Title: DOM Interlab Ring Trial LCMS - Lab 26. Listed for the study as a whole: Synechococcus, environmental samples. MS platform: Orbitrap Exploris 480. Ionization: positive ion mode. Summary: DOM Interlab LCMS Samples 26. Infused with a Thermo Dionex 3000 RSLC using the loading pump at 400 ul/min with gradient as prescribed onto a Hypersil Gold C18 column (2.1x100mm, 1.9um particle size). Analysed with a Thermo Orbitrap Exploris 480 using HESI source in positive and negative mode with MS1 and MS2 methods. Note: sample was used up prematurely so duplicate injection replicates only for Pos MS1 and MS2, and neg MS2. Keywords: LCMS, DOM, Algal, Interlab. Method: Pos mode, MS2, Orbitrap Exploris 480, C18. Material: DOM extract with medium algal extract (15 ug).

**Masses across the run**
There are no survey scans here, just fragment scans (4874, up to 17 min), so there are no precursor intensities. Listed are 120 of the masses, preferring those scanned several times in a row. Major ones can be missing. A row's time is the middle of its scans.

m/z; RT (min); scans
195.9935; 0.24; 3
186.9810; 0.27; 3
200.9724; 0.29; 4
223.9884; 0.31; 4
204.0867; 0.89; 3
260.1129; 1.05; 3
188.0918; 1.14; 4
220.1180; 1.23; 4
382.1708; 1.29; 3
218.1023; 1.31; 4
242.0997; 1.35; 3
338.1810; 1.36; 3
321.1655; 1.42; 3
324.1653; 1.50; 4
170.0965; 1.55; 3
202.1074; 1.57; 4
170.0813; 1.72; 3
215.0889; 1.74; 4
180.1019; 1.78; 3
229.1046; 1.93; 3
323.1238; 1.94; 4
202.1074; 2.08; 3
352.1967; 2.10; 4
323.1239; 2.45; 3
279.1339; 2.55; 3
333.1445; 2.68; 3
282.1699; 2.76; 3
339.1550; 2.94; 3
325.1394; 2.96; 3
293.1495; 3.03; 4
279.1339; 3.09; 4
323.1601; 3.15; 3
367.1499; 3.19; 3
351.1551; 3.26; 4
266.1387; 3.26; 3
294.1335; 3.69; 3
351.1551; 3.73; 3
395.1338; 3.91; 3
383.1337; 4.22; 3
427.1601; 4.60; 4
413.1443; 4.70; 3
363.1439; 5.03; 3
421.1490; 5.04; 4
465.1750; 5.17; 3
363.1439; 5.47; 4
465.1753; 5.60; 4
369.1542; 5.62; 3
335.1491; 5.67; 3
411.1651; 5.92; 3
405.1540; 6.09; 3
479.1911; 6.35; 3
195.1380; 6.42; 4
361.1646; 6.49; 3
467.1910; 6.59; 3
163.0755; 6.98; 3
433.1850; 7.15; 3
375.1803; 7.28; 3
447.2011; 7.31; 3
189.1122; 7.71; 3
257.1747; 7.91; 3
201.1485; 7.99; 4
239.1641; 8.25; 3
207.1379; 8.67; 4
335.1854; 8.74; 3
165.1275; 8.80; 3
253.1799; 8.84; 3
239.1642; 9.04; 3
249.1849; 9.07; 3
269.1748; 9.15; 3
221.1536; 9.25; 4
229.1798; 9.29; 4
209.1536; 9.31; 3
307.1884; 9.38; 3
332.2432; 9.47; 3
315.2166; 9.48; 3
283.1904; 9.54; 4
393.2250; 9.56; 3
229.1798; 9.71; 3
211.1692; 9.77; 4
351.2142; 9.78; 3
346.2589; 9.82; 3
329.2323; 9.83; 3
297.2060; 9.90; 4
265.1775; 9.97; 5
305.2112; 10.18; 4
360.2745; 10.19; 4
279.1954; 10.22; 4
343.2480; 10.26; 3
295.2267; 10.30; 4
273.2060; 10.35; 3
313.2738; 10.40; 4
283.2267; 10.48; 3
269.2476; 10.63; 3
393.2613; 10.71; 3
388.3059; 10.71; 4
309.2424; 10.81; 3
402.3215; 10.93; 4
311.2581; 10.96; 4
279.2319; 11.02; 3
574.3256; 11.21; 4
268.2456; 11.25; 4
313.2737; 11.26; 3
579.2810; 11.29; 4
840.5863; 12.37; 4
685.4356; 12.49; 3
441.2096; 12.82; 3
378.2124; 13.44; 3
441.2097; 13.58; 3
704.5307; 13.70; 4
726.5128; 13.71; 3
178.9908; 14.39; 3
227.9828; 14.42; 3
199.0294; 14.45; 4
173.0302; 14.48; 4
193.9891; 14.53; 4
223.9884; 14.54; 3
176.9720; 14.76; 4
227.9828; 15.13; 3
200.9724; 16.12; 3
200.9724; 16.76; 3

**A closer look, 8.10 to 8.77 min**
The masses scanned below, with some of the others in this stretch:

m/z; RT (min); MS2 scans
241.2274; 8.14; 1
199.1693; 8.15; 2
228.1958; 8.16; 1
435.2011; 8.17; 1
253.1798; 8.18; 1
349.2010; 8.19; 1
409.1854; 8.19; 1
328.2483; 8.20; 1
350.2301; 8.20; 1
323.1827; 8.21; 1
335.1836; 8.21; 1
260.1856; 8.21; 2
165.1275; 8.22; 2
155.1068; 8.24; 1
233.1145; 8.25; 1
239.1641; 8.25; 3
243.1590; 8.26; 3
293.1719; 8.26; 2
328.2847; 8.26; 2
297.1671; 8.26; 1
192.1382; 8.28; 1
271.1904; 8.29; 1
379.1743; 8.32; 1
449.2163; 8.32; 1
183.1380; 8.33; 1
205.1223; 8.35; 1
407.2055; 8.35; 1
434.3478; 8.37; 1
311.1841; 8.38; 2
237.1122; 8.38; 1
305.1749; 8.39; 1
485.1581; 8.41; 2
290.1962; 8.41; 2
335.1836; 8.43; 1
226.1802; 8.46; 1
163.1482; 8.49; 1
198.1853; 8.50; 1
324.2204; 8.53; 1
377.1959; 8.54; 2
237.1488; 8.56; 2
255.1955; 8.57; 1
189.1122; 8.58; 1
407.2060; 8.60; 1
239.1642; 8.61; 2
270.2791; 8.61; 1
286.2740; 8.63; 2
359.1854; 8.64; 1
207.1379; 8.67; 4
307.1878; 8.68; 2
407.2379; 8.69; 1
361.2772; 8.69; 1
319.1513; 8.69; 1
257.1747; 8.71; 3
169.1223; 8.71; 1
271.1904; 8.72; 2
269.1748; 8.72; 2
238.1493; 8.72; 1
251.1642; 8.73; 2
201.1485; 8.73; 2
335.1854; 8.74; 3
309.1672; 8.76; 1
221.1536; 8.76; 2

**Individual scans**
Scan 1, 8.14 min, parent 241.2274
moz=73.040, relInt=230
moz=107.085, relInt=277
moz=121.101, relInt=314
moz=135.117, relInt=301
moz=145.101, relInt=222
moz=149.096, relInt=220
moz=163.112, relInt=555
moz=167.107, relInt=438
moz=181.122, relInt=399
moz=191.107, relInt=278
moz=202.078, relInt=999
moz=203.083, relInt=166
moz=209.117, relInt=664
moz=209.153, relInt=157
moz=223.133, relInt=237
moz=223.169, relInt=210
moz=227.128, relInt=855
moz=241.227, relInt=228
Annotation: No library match. No formula scored well. Fragments with one fitting formula: 73.040 C2H5N2O+.

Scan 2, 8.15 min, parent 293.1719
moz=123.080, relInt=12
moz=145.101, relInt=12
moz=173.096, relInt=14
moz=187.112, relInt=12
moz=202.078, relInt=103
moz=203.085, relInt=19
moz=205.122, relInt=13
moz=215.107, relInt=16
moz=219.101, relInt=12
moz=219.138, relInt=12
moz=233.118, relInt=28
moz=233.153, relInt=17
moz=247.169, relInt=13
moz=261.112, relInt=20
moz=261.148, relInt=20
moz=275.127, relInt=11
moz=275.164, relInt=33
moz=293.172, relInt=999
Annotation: Best ion formula, uncertain: C15H26NaO4+. This ion alone may not settle the call.

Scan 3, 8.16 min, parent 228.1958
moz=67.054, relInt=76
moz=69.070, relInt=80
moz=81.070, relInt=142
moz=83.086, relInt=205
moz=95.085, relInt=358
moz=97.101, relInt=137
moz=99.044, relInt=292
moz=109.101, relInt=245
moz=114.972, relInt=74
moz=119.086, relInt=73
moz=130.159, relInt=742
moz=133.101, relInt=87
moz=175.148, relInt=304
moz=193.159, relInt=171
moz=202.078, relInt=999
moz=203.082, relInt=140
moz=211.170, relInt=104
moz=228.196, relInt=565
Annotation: Likely formula C13H25NO2 ([M+H]+, ion C13H26NO2+). Estimated probability 0.85.
Peaks: 228.196 C13H26NO2+ precursor | 211.170 C13H23O2+ | 193.159 C13H21O+ | 175.148 C13H19+ | 133.101 C10H13+ | 130.159 C8H20N+ | 119.086 C9H11+ | 109.101 C8H13+ | 99.044 C5H7O2+ | 97.101 C7H13+ | 95.085 C7H11+ | 83.086 C6H11+ | 81.070 C6H9+ | 69.070 C5H9+ | 67.054 C5H7+

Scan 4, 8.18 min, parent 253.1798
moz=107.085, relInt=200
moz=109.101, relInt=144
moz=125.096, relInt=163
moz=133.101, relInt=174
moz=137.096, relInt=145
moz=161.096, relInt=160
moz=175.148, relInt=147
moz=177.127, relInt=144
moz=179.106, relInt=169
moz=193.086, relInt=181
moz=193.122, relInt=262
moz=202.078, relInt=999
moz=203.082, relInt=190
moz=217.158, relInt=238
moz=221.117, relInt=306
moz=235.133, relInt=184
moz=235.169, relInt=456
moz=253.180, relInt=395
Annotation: Likely formula C15H24O3 ([M+H]+, ion C15H25O3+). Estimated probability 0.89.
Peaks: 253.180 C15H25O3+ precursor | 235.169 C15H23O2+ | 217.158 C15H21O+ | 193.122 C12H17O2+ | 179.106 C11H15O2+ | 177.127 C12H17O+ | 175.148 C13H19+ | 137.096 C9H13O+ | 133.101 C10H13+ | 125.096 C8H13O+ | 109.101 C8H13+ | 107.085 C8H11+

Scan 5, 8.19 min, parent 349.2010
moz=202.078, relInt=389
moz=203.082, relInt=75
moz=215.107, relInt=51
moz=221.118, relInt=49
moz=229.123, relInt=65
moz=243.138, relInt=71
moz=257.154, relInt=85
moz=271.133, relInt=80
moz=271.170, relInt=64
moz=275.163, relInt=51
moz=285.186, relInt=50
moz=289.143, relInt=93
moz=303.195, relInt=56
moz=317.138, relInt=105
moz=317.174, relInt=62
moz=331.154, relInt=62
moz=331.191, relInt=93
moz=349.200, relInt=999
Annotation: Likely formula C20H28O5 ([M+H]+, ion C20H29O5+). Estimated probability 0.93.
Peaks: 349.200 C20H29O5+ precursor | 331.191 C20H27O4+ | 317.174 C19H25O4+ | 303.195 C19H27O3+ | 289.143 C17H21O4+ | 285.186 C19H25O2+ | 275.163 C17H23O3+ | 271.170 C18H23O2+ | 271.133 C17H19O3+ | 257.154 C17H21O2+ | 243.138 C16H19O2+ | 229.123 C15H17O2+ | 221.118 C13H17O3+ | 215.107 C14H15O2+

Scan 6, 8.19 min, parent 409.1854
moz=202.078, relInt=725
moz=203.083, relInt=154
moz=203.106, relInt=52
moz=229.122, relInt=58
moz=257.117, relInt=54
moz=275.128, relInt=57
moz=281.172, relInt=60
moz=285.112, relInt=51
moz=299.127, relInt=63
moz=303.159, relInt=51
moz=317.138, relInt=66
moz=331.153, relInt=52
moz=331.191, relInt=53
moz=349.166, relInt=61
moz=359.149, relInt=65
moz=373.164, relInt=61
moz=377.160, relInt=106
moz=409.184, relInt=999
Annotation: Best ion formula, uncertain: C21H29O8+. Estimated probability 0.59.
Peaks: 409.184 C21H29O8+ precursor | 377.160 C20H25O7+ | 373.164 C21H25O6+ | 359.149 C20H23O6+ | 331.191 C20H27O4+ | 331.153 C19H23O5+ | 317.138 C18H21O5+ | 303.159 C18H23O4+ | 299.127 C18H19O4+ | 275.128 C16H19O4+ | 257.117 C16H17O3+ | 229.122 C15H17O2+ | 203.106 C13H15O2+

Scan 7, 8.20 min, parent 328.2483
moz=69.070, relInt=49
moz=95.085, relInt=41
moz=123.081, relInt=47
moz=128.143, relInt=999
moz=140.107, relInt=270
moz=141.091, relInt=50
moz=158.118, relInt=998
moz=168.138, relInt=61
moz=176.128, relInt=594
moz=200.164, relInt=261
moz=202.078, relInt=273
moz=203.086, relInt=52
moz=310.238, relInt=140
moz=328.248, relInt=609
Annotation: Tentatively CC(C)CC1NC(=O)CCCCCCCC(C)OC(=O)CC1O or a related isomer (C18H33NO4, [M+H]+). Estimated probability 0.58.
Peaks: 328.248 C18H34NO4+ precursor | 310.238 C18H32NO3+ | 200.164 C11H22NO2+ | 176.128 C8H18NO3+ | 168.138 C10H18NO+ | 158.118 C8H16NO2+ | 141.091 C8H13O2+ | 140.107 C8H14NO+ | 128.143 C8H18N+ | 123.081 C8H11O+ | 95.085 C7H11+ | 69.070 C5H9+

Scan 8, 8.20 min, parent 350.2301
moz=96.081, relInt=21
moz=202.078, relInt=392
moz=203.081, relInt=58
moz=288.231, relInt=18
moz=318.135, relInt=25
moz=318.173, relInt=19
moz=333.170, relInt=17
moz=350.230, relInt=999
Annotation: Appears at about the same time as scan 7, and together they fit one molecule, C18H33NO4, as [M+H]+ there and [M+Na]+ here. So this ion is probably C18H33NNaO4+.

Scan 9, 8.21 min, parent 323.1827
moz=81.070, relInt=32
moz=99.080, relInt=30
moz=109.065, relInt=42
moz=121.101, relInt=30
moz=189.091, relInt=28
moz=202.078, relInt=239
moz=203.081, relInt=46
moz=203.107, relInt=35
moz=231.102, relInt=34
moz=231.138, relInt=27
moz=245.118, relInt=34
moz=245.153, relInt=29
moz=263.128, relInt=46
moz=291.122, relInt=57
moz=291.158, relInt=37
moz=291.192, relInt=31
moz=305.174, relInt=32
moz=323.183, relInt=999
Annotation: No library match. No formula scored well. Fragments with one fitting formula: 121.101 C9H13+, 109.065 C7H9O+, 99.080 C6H11O+, 81.070 C6H9+.

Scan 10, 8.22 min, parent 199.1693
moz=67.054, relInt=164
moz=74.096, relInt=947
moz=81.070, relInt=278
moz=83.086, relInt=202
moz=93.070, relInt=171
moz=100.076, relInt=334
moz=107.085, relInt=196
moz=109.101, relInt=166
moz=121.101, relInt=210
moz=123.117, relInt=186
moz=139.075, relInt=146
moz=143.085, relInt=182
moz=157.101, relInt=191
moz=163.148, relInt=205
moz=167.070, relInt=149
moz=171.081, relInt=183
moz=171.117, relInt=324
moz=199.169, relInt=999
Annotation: Composition C12H23O2+; not identified further. Estimated probability 1.00.
Peaks: 199.169 C12H23O2+ precursor | 163.148 C12H19+ | 123.117 C9H15+ | 121.101 C9H13+ | 109.101 C8H13+ | 107.085 C8H11+ | 93.070 C7H9+ | 83.086 C6H11+ | 81.070 C6H9+ | 67.054 C5H7+

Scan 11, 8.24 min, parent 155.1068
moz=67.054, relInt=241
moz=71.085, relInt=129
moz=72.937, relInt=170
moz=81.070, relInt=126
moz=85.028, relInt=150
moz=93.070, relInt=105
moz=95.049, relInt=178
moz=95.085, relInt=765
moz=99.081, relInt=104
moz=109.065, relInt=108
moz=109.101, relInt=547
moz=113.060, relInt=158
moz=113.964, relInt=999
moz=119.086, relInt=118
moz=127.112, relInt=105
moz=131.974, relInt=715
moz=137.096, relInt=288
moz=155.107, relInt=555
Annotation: Likely formula C9H14O2 ([M+H]+, ion C9H15O2+). Estimated probability 0.83.
Chance of each structure for C9H14O2 [M+H]+: 0.06 4-Oxo-2-nonenal, CCCCCC(=O)C=CC=O | 0.06 5-pentyl-3H-furan-2-one, CCCCCC1=CCC(=O)O1 | 0.03 2-propan-2-ylcyclohexane-1,4-dione, CC(C)C1CC(=O)CCC1=O | 0.85 something else
Peaks: 155.107 C9H15O2+ precursor | 137.096 C9H13O+ | 127.112 C8H15O+ | 119.086 C9H11+ | 113.060 C6H9O2+ | 109.101 C8H13+ | 109.065 C7H9O+ | 99.081 C6H11O+ | 95.085 C7H11+ | 95.049 C6H7O+ | 93.070 C7H9+ | 85.028 C4H5O2+ | 81.070 C6H9+ | 71.085 C5H11+ | 67.054 C5H7+

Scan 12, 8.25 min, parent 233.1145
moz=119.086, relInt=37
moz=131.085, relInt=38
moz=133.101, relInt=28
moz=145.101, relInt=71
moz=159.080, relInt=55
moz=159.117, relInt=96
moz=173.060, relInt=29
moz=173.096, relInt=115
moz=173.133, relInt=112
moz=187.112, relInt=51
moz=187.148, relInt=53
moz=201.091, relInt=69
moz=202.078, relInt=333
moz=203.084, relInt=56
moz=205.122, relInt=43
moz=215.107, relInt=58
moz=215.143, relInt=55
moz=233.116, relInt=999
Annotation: Composition C12H18NaO3+; not identified further. This ion alone may not settle the call.

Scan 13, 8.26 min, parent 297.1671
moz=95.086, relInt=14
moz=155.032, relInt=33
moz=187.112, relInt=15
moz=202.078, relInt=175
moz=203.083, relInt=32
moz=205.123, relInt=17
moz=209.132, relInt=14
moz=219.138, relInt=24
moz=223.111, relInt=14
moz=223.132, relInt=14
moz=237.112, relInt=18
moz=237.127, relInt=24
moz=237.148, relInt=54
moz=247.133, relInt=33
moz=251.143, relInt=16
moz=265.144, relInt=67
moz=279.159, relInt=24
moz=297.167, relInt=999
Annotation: Reads as calcium adduct ion (CaC14H29N2S+). Estimated probability 0.52.

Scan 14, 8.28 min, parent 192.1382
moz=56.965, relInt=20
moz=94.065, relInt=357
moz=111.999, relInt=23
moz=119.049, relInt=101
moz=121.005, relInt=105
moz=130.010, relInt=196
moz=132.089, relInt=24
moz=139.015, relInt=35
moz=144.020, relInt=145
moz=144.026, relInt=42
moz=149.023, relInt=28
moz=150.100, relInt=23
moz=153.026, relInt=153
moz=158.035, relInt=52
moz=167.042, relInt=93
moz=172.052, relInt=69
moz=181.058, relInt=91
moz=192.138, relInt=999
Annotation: Best ion formula, uncertain: C12H18NO+.

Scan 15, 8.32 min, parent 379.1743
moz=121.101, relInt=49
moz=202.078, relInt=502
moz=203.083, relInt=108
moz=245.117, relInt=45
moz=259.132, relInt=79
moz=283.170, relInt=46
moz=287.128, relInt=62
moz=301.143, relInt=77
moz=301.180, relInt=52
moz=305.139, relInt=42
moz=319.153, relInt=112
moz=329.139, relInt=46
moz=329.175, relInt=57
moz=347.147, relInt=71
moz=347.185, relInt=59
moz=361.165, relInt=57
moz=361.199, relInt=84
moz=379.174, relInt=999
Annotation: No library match. Candidate ion formulas, none certain: C20H27O7+ 0.63. Top candidate: [M+H]+ of C20H26O7. Under C20H27O7+: assigned ions: 361.165 C20H25O6+, 329.139 C19H21O5+, 305.139 C17H21O5+, 301.180 C19H25O3+, 301.143 C18H21O4+, 287.128 C17H19O4+, 283.170 C19H23O2+, 259.132 C16H19O3+, 245.117 C15H17O3+, 121.101 C9H13+. Precursor loses CH4O to 347.147, C2H4O2 to 319.153.

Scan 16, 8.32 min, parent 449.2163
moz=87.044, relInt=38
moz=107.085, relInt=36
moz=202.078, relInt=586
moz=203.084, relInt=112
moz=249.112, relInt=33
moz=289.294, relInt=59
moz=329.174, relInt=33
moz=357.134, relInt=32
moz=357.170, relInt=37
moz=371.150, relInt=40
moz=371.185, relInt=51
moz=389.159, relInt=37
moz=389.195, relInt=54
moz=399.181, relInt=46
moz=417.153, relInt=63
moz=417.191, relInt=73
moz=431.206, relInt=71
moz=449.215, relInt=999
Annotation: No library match. Candidate ion formulas, none certain: C24H33O8+ 0.75. Top candidate: [M+H]+ of C24H32O8. Under C24H33O8+: fragment formulas: 431.206 C24H31O7+, 417.191 C23H29O7+, 399.181 C23H27O6+, 389.195 C22H29O6+, 389.159 C21H25O7+, 371.185 C22H27O5+, 371.150 C21H23O6+, 357.170 C21H25O5+, 329.174 C20H25O4+, 249.112 C14H17O4+, 107.085 C8H11+, 87.044 C4H7O2+. Precursor loses H2O to 431.206, CH4O to 417.191.

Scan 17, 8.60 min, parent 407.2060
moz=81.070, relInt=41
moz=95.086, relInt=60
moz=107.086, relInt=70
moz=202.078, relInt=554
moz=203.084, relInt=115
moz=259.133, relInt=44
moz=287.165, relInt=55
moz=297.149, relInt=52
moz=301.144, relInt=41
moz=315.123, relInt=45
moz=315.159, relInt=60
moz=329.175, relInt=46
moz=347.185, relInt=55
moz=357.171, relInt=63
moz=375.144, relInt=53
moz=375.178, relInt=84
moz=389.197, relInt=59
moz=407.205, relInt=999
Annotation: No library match. No formula scored well. Fragments with one fitting formula: 107.086 C8H11+, 95.086 C7H11+, 81.070 C6H9+.

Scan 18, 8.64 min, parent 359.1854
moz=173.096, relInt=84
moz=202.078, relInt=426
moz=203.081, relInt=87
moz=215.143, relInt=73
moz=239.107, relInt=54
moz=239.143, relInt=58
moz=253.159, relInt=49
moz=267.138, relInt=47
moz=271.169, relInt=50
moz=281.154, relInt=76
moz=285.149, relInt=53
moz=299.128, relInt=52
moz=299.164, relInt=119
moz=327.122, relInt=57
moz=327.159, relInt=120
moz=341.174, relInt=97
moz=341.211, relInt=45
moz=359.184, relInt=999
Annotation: Likely formula C21H26O5 ([M+H]+, ion C21H27O5+). Estimated probability 0.78.
Chance of each structure for C21H26O5 [M+H]+: 0.15 COC(=O)C1=CCCC2C1(C)CCC(C)C21CC(c2ccoc2)OC1=O | 0.05 COC(=O)C1(C)CC(=O)CC2(C)C1=C(O)C(=O)C13CC4C(CC21)C4(C)C3 | 0.80 something else
Peaks: 359.184 C21H27O5+ precursor | 341.174 C21H25O4+ | 327.159 C20H23O4+ | 299.164 C19H23O3+ | 299.128 C18H19O4+ | 285.149 C18H21O3+ | 281.154 C19H21O2+ | 271.169 C18H23O2+ | 267.138 C18H19O2+ | 253.159 C18H21O+ | 239.143 C17H19O+ | 239.107 C16H15O2+ | 215.143 C15H19O+ | 173.096 C12H13O+

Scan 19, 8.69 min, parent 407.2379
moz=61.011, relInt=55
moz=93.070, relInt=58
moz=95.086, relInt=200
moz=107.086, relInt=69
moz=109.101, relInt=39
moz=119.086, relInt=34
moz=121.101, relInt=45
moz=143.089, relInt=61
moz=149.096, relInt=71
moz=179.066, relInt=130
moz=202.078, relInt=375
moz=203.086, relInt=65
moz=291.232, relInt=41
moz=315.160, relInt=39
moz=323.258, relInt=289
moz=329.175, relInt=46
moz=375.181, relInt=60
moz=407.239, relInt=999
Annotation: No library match. No formula scored well. Fragments with one fitting formula: 149.096 C10H13O+, 121.101 C9H13+, 119.086 C9H11+, 109.101 C8H13+, 107.086 C8H11+, 95.086 C7H11+, 93.070 C7H9+.

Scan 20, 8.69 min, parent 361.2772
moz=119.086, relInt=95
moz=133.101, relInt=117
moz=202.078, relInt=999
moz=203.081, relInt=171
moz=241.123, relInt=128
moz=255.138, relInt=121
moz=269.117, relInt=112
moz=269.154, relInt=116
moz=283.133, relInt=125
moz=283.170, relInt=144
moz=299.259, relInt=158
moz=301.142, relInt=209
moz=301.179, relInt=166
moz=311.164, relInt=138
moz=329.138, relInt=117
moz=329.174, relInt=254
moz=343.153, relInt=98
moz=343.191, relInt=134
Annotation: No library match. No formula scored well. Fragments with one fitting formula: 133.101 C10H13+, 119.086 C9H11+.

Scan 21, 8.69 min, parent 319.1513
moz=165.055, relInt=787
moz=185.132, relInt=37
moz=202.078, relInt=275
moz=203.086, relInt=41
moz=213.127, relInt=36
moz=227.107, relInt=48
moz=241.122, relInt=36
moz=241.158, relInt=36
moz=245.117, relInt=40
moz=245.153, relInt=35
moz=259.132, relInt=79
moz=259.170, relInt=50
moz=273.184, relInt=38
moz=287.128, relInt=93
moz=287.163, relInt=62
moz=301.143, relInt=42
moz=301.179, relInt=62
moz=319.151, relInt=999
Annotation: Best ion formula, uncertain: C16H24NaO5+. This ion alone may not settle the call. Estimated probability 0.50.
Peaks: 319.151 C16H24NaO5+ precursor | 259.132 C16H19O3+ | 245.153 C16H21O2+ | 245.117 C15H17O3+ | 241.122 C16H17O2+ | 227.107 C15H15O2+ | 213.127 C15H17O+ | 185.132 C14H17+ | 165.055 C9H9O3+

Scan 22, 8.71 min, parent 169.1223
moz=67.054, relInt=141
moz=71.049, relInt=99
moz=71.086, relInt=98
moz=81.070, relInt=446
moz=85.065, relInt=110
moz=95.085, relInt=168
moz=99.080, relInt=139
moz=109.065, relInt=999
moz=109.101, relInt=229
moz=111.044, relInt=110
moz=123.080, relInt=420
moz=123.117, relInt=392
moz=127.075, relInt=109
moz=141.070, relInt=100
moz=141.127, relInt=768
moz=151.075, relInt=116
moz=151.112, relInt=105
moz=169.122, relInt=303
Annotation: Composition C10H17O2+; not identified further. Estimated probability 1.00.
Peaks: 169.122 C10H17O2+ precursor | 151.112 C10H15O+ | 141.127 C9H17O+ | 127.075 C7H11O2+ | 123.117 C9H15+ | 123.080 C8H11O+ | 111.044 C6H7O2+ | 109.101 C8H13+ | 109.065 C7H9O+ | 99.080 C6H11O+ | 95.085 C7H11+ | 85.065 C5H9O+ | 81.070 C6H9+ | 71.086 C5H11+ | 71.049 C4H7O+ | 67.054 C5H7+

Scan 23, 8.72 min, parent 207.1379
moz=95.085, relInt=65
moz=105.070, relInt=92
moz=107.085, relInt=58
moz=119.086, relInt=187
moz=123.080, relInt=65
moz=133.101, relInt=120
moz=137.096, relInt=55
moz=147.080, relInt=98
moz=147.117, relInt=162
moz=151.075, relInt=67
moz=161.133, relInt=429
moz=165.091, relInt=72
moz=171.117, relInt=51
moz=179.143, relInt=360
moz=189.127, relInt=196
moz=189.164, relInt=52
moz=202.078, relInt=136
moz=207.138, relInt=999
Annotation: Composition C13H19O2+; not identified further. Estimated probability 1.00.
Peaks: 207.138 C13H19O2+ precursor | 189.127 C13H17O+ | 179.143 C12H19O+ | 171.117 C13H15+ | 165.091 C10H13O2+ | 161.133 C12H17+ | 151.075 C9H11O2+ | 147.117 C11H15+ | 147.080 C10H11O+ | 137.096 C9H13O+ | 133.101 C10H13+ | 123.080 C8H11O+ | 119.086 C9H11+ | 107.085 C8H11+ | 105.070 C8H9+ | 95.085 C7H11+

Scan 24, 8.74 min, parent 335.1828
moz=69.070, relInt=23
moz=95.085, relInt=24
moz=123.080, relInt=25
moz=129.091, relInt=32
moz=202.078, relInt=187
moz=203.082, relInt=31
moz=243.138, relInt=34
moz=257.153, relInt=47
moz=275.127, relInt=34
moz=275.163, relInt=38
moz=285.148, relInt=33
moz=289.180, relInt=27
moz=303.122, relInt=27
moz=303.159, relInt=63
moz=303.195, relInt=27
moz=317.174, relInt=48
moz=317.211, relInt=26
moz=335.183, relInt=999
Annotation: Best ion formula, uncertain: C17H28NaO5+. This ion alone may not settle the call.

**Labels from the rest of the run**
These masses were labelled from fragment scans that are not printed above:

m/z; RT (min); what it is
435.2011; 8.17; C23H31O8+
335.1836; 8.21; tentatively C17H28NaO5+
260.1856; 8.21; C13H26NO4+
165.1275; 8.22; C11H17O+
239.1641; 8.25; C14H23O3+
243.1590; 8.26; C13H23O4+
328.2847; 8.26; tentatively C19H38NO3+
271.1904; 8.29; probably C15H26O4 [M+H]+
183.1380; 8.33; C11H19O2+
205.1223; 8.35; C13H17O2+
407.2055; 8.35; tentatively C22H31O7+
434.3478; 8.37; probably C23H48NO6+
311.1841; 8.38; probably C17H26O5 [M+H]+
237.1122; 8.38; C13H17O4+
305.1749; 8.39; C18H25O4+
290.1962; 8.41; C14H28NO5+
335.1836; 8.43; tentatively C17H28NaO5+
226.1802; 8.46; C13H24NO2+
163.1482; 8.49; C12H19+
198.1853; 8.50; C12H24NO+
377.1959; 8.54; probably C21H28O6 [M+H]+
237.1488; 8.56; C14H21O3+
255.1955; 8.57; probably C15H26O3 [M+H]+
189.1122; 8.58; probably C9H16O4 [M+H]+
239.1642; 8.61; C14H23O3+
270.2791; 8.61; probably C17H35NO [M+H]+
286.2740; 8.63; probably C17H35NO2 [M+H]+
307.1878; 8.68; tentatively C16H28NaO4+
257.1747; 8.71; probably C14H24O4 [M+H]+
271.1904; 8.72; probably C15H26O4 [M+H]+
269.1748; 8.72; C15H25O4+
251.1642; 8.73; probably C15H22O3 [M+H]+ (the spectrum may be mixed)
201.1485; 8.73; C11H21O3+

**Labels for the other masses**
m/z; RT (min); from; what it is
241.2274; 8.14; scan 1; unknown
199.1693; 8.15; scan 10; C12H23O2+
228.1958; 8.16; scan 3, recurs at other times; probably C13H25NO2 [M+H]+ (perhaps background, or a peak's tail)
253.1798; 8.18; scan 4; probably C15H24O3 [M+H]+
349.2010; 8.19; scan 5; probably C20H28O5 [M+H]+
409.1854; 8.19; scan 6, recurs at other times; tentatively C21H29O8+ (perhaps background, or a peak's tail)
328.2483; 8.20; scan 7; tentatively CC(C)CC1NC(=O)CCCCCCCC(C)OC(=O)CC1O or an isomer, C18H33NO4 [M+H]+
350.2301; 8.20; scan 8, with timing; probably [M+Na]+ of the molecule that gives 328.2483 (tentatively CC(C)CC1NC(=O)CCCCCCCC(C)OC(=O)CC1O or an isomer)
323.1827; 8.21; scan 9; unknown
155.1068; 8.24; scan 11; probably C9H14O2 [M+H]+
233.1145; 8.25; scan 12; probably C12H18NaO3+
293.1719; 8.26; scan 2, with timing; probably [M+Na]+ of the molecule that gives 271.1904 (C15H26O4)
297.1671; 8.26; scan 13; probably a calcium adduct ion
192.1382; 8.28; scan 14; tentatively C12H18NO+
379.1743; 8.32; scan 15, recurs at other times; unknown (perhaps background, or a peak's tail)
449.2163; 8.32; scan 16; unknown
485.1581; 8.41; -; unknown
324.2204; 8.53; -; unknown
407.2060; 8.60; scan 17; unknown
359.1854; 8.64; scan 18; probably C21H26O5 [M+H]+
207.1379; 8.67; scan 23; C13H19O2+
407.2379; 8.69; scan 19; unknown
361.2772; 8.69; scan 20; unknown
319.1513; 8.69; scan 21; tentatively C16H24NaO5+
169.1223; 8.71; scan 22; C10H17O2+
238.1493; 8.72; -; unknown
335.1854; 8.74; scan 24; tentatively C17H28NaO5+
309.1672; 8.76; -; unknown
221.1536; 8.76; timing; probably [M+H-2H2O]+ of the molecule that gives 257.1747 (C14H24O4)

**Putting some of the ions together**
- At 8.20 min, 2 masses probably come from one molecule, tentatively CC(C)CC1NC(=O)CCCCCCCC(C)OC(=O)CC1O or an isomer (C18H33NO4): 328.2483 [M+H]+ and 350.2301 [M+Na]+.
- At 8.29 min, 2 masses probably come from one molecule, C15H26O4: 271.1904 [M+H]+ and 293.1719 [M+Na]+.
- At 8.71 min, 2 masses probably come from one molecule, C14H24O4: 257.1747 [M+H]+ and 221.1536 [M+H-2H2O]+.